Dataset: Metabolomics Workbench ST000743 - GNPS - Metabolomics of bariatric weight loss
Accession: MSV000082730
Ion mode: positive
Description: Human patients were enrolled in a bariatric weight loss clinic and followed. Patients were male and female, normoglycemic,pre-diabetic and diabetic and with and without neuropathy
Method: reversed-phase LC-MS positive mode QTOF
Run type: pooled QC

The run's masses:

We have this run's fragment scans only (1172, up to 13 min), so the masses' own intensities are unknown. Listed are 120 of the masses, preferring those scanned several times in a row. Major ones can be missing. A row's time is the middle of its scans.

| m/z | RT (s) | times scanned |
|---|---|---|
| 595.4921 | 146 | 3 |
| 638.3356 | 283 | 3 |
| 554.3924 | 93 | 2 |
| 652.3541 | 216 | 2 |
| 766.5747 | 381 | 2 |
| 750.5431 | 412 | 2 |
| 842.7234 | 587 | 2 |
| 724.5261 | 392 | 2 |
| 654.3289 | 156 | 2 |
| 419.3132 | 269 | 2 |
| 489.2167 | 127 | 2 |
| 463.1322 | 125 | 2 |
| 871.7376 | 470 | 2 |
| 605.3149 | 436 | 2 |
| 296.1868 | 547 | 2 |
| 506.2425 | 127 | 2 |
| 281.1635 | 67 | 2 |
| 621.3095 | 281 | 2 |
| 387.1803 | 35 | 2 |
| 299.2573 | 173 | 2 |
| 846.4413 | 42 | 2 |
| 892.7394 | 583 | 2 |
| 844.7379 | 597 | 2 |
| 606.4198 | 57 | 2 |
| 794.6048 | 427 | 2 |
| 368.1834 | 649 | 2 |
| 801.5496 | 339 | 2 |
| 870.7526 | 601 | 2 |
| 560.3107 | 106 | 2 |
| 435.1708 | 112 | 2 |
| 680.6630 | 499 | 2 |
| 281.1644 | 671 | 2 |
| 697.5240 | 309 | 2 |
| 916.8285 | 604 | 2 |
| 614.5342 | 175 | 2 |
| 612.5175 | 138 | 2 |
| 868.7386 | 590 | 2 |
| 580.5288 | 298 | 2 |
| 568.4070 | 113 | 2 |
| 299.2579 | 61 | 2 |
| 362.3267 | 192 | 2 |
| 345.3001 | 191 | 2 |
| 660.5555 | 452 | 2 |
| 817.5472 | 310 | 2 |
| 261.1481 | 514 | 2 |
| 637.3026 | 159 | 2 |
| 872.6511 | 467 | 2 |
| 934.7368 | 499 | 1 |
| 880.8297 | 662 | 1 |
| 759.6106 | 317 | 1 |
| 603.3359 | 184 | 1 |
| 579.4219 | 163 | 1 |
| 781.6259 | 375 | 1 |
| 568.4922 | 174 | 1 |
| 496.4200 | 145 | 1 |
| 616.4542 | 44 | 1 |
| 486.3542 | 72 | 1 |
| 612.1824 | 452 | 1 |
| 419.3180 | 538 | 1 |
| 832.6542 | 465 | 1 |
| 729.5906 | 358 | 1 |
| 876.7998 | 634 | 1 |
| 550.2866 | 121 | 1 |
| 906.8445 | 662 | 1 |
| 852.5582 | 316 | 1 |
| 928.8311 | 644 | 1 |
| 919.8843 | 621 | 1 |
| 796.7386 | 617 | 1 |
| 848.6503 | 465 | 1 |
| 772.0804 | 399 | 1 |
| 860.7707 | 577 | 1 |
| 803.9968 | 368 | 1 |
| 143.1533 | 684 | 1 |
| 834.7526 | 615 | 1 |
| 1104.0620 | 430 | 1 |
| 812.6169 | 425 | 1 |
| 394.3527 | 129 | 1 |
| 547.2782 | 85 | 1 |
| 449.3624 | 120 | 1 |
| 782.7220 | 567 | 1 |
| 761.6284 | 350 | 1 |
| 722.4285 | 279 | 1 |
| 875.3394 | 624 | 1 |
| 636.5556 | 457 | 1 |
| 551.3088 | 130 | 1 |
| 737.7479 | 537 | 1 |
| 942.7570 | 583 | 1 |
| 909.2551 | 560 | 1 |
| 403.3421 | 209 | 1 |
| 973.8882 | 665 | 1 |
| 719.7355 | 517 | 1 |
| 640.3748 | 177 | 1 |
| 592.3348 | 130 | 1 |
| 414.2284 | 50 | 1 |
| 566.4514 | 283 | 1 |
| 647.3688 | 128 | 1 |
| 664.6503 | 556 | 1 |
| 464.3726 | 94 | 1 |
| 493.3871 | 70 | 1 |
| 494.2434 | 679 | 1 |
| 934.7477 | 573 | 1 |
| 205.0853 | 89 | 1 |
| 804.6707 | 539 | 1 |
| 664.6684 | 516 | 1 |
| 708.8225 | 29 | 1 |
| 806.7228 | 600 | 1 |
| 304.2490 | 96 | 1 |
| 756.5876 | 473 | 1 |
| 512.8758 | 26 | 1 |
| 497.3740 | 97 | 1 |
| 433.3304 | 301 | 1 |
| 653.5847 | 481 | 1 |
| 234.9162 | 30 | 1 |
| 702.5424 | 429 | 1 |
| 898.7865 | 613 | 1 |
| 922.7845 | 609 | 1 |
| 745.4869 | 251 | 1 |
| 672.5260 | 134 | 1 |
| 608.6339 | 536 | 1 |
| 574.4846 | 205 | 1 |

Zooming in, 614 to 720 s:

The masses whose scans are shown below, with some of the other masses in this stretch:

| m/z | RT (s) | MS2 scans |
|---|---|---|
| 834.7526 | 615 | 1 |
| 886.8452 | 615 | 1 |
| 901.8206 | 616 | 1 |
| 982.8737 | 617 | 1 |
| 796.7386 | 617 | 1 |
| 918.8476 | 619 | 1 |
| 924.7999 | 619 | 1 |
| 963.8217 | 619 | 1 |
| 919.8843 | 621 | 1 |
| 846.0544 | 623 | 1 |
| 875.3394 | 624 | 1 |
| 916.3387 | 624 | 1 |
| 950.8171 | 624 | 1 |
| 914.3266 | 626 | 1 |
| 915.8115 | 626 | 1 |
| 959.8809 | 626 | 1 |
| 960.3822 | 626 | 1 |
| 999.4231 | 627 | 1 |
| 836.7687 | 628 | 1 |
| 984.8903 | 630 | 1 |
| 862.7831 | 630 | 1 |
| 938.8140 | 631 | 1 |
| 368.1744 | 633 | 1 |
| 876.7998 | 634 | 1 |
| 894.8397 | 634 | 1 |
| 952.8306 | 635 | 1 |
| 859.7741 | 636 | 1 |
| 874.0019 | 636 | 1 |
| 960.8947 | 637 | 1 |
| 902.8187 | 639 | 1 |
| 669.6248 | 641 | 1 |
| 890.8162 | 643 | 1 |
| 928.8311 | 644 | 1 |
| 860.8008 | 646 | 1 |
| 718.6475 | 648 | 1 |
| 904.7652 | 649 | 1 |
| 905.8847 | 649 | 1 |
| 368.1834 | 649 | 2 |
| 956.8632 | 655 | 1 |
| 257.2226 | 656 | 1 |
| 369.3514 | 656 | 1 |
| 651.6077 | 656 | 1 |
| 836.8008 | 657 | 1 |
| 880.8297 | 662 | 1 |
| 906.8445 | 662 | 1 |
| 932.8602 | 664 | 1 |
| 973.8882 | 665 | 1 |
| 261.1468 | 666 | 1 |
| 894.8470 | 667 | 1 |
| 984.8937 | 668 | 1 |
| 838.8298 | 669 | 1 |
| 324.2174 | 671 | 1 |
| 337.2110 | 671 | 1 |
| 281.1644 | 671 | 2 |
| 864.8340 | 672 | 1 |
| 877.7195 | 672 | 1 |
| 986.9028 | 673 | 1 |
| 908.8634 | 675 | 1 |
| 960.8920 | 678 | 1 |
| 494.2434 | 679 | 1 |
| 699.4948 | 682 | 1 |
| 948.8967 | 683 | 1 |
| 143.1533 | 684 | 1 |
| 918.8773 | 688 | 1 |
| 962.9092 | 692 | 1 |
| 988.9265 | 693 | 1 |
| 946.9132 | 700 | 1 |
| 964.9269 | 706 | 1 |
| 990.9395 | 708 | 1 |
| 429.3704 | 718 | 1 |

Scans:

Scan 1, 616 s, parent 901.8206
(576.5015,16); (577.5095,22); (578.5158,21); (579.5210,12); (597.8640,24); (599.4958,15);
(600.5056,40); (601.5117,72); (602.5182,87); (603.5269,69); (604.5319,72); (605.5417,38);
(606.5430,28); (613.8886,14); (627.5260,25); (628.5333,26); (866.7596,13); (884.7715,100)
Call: Tentative composition C58H109O6+. Another ion of the same compound would help confirm this.

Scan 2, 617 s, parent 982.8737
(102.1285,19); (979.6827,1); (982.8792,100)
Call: Tentative composition C63H116NO6+. This scan alone may not settle the call. Estimated probability 0.78.

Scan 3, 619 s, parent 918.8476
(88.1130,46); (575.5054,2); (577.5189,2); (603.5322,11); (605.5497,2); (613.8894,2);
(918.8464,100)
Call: Tentative composition C58H112NO6+. Estimated probability 0.85.
Peak assignments: m/z 603.5322 C39H71O4+; m/z 605.5497 C39H73O4+; m/z 918.8464 precursor

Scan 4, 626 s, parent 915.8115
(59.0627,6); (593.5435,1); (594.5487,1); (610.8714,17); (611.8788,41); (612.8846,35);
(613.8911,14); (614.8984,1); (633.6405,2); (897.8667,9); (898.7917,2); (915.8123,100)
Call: Tentative composition C57H107N2O6+. Another ion of the same compound would help confirm this.

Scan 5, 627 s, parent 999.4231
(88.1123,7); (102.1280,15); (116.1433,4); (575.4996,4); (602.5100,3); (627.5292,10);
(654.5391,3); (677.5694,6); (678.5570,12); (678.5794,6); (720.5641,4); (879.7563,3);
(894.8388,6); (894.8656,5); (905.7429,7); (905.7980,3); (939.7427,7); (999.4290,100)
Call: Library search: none. Formula: undetermined. Small ions: 116.1433 C7H18N+, 102.1280 C6H16N+, 88.1123 C5H14N+.

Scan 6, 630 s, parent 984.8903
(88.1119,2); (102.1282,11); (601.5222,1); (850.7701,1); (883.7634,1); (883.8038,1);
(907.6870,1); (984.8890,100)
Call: Tentative composition C63H118NO6+. This scan alone may not settle the call. Estimated probability 0.78.
Peak assignments: m/z 601.5222 C39H69O4+; m/z 984.8890 precursor

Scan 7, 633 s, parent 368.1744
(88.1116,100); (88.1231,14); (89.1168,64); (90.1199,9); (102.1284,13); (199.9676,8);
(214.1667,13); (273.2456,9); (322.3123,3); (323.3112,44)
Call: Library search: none. Formula: undetermined. Small ions: 102.1284 C6H16N+, 88.1116 C5H14N+.

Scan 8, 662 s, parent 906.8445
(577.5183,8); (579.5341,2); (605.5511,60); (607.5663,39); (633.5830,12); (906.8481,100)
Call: [M+NH4]+ of TG 54:1, C57H108O6 (rule-based lipid annotation).
Peak assignments: m/z 577.5183 C37H69O4+; m/z 605.5511 C39H73O4+; m/z 607.5663 C39H75O4+; m/z 633.5830 C41H77O4+; m/z 906.8481 precursor

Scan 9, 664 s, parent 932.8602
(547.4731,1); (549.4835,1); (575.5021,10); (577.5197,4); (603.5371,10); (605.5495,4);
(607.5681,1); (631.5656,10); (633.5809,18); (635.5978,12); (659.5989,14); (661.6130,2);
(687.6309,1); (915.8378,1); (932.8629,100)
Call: Lipid: TG 56:2 (C59H110O6, [M+NH4]+).
Peak assignments: m/z 547.4731 C35H63O4+; m/z 575.5021 C37H67O4+; m/z 577.5197 C37H69O4+; m/z 603.5371 C39H71O4+; m/z 605.5495 C39H73O4+; m/z 607.5681 C39H75O4+; m/z 631.5656 C41H75O4+; m/z 633.5809 C41H77O4+; m/z 635.5978 C41H79O4+; m/z 659.5989 C43H79O4+; m/z 661.6130 C43H81O4+; m/z 687.6309 C45H83O4+; m/z 915.8378 C59H111O6+; m/z 932.8629 precursor

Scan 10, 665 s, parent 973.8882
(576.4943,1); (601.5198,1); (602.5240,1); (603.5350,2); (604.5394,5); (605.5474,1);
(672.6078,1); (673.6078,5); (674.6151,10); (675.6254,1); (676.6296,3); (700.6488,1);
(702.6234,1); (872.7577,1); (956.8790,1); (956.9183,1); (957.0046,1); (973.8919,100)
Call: Composition C61H117N2O6+; not identified further. Another ion of the same compound would help confirm this. Estimated probability 0.96.
Peak assignments: m/z 601.5198 C39H69O4+; m/z 603.5350 C39H71O4+; m/z 673.6078 C39H81N2O6+; m/z 973.8919 precursor

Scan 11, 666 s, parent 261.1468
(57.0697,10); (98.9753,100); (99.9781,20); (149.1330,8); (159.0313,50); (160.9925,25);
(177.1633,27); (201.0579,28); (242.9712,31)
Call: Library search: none. Formula: undetermined. Small ions: 149.1330 C11H17+, 57.0697 C4H9+.

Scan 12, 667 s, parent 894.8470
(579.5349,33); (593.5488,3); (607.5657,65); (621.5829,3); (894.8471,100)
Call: Likely formula C56H108O6 ([M+NH4]+, ion C56H112NO6+). Estimated probability 1.00. Class: Glycerolipids.
Peak assignments: m/z 579.5349 C37H71O4+; m/z 593.5488 C38H73O4+; m/z 607.5657 C39H75O4+; m/z 894.8471 precursor

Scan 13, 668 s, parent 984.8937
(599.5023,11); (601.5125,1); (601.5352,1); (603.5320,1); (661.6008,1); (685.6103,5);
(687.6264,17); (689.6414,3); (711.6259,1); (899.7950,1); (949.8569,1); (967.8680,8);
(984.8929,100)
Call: Lipid: TG 60:4 (C63H114O6, [M+NH4]+).
Peak assignments: m/z 599.5023 C39H67O4+; m/z 603.5320 C39H71O4+; m/z 685.6103 C45H81O4+; m/z 687.6264 C45H83O4+; m/z 689.6414 C45H85O4+; m/z 949.8569 C63H113O5+; m/z 967.8680 C63H115O6+; m/z 984.8929 precursor

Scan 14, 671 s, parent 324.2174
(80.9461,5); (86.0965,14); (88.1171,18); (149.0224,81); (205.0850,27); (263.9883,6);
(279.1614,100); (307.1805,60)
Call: Tentative composition C18H30NO4+. The call may need more than this one scan.

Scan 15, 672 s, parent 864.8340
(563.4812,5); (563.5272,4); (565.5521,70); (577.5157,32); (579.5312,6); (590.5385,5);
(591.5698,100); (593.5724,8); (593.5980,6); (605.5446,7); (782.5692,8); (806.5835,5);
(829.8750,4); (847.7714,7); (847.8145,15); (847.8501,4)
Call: Tentative composition C55H110NO5+.
Peak assignments: m/z 565.5521 C37H73O3+; m/z 579.5312 C37H71O4+; m/z 591.5698 C39H75O3+; m/z 847.8145 C55H107O5+

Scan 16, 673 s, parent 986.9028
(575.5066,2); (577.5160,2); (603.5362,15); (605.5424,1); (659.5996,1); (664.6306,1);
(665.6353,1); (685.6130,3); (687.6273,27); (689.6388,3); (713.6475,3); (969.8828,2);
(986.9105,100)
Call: Tentative composition C63H120NO6+.
Peak assignments: m/z 577.5160 C37H69O4+; m/z 603.5362 C39H71O4+; m/z 685.6130 C45H81O4+; m/z 687.6273 C45H83O4+; m/z 713.6475 C47H85O4+; m/z 969.8828 C63H117O6+; m/z 986.9105 precursor

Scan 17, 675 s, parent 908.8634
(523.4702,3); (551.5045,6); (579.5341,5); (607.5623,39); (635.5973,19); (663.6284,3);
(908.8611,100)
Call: triacylglycerol; TG 54:0; C57H110O6; [M+NH4]+. Only the total of carbons and double bonds is known.
Peak assignments: m/z 523.4702 C33H63O4+; m/z 551.5045 C35H67O4+; m/z 579.5341 C37H71O4+; m/z 607.5623 C39H75O4+; m/z 635.5973 C41H79O4+; m/z 663.6284 C43H83O4+; m/z 908.8611 precursor

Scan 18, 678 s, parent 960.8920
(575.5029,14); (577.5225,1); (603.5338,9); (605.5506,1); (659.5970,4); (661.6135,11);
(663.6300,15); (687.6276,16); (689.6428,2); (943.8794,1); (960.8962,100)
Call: Level 3: TG 58:2 | C61H114O6 | [M+NH4]+. Only the total of carbons and double bonds is known.
Peak assignments: m/z 575.5029 C37H67O4+; m/z 603.5338 C39H71O4+; m/z 605.5506 C39H73O4+; m/z 659.5970 C43H79O4+; m/z 661.6135 C43H81O4+; m/z 663.6300 C43H83O4+; m/z 687.6276 C45H83O4+; m/z 689.6428 C45H85O4+; m/z 960.8962 precursor

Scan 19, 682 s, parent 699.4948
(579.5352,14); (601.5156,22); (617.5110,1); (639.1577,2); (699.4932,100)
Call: Likely formula C37H73O8P ([M+Na]+, ion C37H73NaO8P+). Estimated probability 0.99. Class: Glycerophospholipids.
Peak assignments: m/z 579.5352 C35H72NaO4+; m/z 601.5156 C37H70NaO4+; m/z 699.4932 precursor

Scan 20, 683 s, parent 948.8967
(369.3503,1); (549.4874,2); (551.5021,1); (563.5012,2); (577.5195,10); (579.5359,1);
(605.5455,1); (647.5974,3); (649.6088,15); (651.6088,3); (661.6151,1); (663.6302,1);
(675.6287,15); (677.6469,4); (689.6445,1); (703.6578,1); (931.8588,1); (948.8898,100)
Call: triacylglycerol; TG 57:1; C60H114O6; [M+NH4]+. Only the total of carbons and double bonds is known.
Peak assignments: m/z 369.3503 C27H45+; m/z 549.4874 C35H65O4+; m/z 551.5021 C35H67O4+; m/z 563.5012 C36H67O4+; m/z 577.5195 C37H69O4+; m/z 579.5359 C37H71O4+; m/z 647.5974 C42H79O4+; m/z 649.6088 C42H81O4+; m/z 661.6151 C43H81O4+; m/z 663.6302 C43H83O4+; m/z 675.6287 C44H83O4+; m/z 677.6469 C44H85O4+; m/z 689.6445 C45H85O4+; m/z 703.6578 C46H87O4+; m/z 948.8898 precursor

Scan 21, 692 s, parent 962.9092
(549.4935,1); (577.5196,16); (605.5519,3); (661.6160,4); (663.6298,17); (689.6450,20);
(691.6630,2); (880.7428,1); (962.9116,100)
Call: [M+NH4]+ of TG 58:1, C61H116O6 (rule-based lipid annotation).
Peak assignments: m/z 577.5196 C37H69O4+; m/z 605.5519 C39H73O4+; m/z 661.6160 C43H81O4+; m/z 663.6298 C43H83O4+; m/z 689.6450 C45H85O4+; m/z 691.6630 C45H87O4+; m/z 962.9116 precursor

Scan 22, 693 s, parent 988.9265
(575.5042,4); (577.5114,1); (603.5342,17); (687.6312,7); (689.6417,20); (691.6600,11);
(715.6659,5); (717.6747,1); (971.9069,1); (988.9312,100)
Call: Composition C63H122NO6+; not identified further. Estimated probability 1.00. Class: Glycerolipids.
Peak assignments: m/z 575.5042 C37H67O4+; m/z 603.5342 C39H71O4+; m/z 687.6312 C45H83O4+; m/z 689.6417 C45H85O4+; m/z 691.6600 C45H87O4+; m/z 717.6747 C47H89O4+; m/z 988.9312 precursor

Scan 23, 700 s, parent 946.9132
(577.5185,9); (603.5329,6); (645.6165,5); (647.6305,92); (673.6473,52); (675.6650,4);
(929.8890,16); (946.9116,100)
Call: Tentative composition C61H120NO5+.
Peak assignments: m/z 577.5185 C37H69O4+; m/z 645.6165 C43H81O3+; m/z 647.6305 C43H83O3+; m/z 673.6473 C45H85O3+; m/z 929.8890 C61H117O5+; m/z 946.9116 precursor

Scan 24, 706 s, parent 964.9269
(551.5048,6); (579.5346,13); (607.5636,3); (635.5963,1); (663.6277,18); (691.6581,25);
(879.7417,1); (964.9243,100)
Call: Level 3: TG 58:0 | C61H118O6 | [M+NH4]+.
Peak assignments: m/z 551.5048 C35H67O4+; m/z 579.5346 C37H71O4+; m/z 607.5636 C39H75O4+; m/z 663.6277 C43H83O4+; m/z 691.6581 C45H87O4+; m/z 964.9243 precursor

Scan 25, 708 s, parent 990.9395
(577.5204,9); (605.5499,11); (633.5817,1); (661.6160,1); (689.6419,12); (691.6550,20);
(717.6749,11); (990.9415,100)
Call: Level 3: TG 60:1 | C63H120O6 | [M+NH4]+. Sum composition; the individual chains are not resolved.
Peak assignments: m/z 577.5204 C37H69O4+; m/z 605.5499 C39H73O4+; m/z 689.6419 C45H85O4+; m/z 717.6749 C47H89O4+; m/z 990.9415 precursor

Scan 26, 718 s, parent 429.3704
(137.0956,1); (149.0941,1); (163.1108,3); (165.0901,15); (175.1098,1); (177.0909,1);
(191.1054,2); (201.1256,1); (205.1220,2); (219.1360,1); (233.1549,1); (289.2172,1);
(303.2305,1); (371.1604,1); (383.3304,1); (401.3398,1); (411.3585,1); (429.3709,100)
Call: Composition C29H49O2+; not identified further. Estimated probability 0.99. Class: Prenol lipids.
Ranked candidates: Cc1c(C)c2c(c(C)c1O)C=CC(C)(CCCC(C)CCCC(C)CCCC(C)C)O2 as [M+H]+, p=12%; Tocopherylquinone, CC1=C(C)C(=O)C(CCC(C)(O)CCCC(C)CCCC(C)CCCC(C)C)=C(C)C1=O as [M+H-H2O]+, p=9%; Cc1c(C)c2c(c(C)c1O)CCC(C)(CCCC(C)CCCC(C)CCCC(C)(C)O)O2 as [M+H-H2O]+, p=4%; 13-hydroxy-alpha-tocopherol, Cc1c(C)c2c(c(C)c1O)CCC(C)(CCCC(C)CCCC(C)CCCC(C)CO)O2 as [M+H-H2O]+, p=3%; not listed, p=72%
Peak assignments: m/z 163.1108 C11H15O+; m/z 165.0901 C10H13O2+; m/z 177.0909 C11H13O2+; m/z 191.1054 C12H15O2+; m/z 205.1220 C13H17O2+; m/z 303.2305 C20H31O2+; m/z 383.3304 C27H43O+; m/z 401.3398 C27H45O2+; m/z 429.3709 precursor

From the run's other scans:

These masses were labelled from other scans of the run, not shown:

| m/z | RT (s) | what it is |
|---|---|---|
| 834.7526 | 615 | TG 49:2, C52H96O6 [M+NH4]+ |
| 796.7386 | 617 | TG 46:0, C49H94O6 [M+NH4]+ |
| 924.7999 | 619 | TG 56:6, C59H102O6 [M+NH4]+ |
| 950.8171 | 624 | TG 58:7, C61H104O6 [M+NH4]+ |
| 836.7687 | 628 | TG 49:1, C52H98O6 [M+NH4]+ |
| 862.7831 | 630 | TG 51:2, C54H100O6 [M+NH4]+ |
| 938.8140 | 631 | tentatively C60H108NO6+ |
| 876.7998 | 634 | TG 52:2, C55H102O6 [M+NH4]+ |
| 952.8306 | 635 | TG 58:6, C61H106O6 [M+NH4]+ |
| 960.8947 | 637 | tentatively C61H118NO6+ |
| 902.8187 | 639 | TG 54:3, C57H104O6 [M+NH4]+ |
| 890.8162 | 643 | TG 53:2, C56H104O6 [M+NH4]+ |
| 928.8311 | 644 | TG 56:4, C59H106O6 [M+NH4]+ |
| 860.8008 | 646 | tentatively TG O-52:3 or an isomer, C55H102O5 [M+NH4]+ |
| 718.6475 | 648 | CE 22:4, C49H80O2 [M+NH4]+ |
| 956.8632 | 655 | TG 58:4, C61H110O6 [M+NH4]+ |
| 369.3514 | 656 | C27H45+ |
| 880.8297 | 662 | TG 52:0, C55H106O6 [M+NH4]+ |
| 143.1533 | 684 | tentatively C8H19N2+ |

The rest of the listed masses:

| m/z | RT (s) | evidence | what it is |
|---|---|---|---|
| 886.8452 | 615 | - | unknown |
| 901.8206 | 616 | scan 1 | tentatively C58H109O6+ |
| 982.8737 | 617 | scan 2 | tentatively C63H116NO6+ |
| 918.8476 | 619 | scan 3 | tentatively C58H112NO6+ |
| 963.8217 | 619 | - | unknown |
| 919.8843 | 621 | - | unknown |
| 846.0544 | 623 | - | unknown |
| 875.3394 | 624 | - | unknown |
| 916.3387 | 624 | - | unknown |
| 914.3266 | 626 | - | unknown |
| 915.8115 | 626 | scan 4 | tentatively C57H107N2O6+ |
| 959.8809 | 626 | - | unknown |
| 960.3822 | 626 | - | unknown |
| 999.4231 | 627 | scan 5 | unknown |
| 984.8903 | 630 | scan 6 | tentatively C63H118NO6+ |
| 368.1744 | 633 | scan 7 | unknown |
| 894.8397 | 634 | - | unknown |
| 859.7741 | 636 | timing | probably [M+H]+ of the molecule that gives 876.7998 (TG 52:2) |
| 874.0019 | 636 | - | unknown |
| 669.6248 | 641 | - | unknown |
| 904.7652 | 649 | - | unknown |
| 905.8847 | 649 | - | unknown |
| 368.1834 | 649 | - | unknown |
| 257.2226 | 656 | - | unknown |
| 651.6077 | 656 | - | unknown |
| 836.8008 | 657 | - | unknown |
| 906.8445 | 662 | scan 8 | TG 54:1, C57H108O6 [M+NH4]+ |
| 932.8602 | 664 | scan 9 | TG 56:2, C59H110O6 [M+NH4]+ |
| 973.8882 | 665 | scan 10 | probably C61H117N2O6+ |
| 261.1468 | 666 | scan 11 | unknown |
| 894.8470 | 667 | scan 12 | probably C56H108O6 [M+NH4]+ |
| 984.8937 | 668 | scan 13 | TG 60:4, C63H114O6 [M+NH4]+ |
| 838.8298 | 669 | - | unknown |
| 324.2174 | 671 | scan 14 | tentatively C18H30NO4+ |
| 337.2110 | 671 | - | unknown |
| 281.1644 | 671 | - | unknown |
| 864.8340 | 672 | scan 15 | tentatively C55H110NO5+ |
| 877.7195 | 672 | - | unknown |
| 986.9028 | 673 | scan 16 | tentatively C63H120NO6+ |
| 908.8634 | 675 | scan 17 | TG 54:0, C57H110O6 [M+NH4]+ |
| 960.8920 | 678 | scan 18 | TG 58:2, C61H114O6 [M+NH4]+ |
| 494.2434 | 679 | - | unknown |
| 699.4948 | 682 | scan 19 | probably C37H73O8P [M+Na]+ |
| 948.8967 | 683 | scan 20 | TG 57:1, C60H114O6 [M+NH4]+ |
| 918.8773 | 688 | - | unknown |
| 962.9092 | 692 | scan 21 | TG 58:1, C61H116O6 [M+NH4]+ |
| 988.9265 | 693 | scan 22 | C63H122NO6+ |
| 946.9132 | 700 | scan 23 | tentatively C61H120NO5+ |
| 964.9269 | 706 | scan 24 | TG 58:0, C61H118O6 [M+NH4]+ |
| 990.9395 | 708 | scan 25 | TG 60:1, C63H120O6 [M+NH4]+ |
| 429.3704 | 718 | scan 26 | C29H49O2+ |

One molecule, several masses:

- At 634 s, 2 masses probably come from one molecule, TG 52:2 (C55H102O6): 876.7998 [M+NH4]+ and 859.7741 [M+H]+.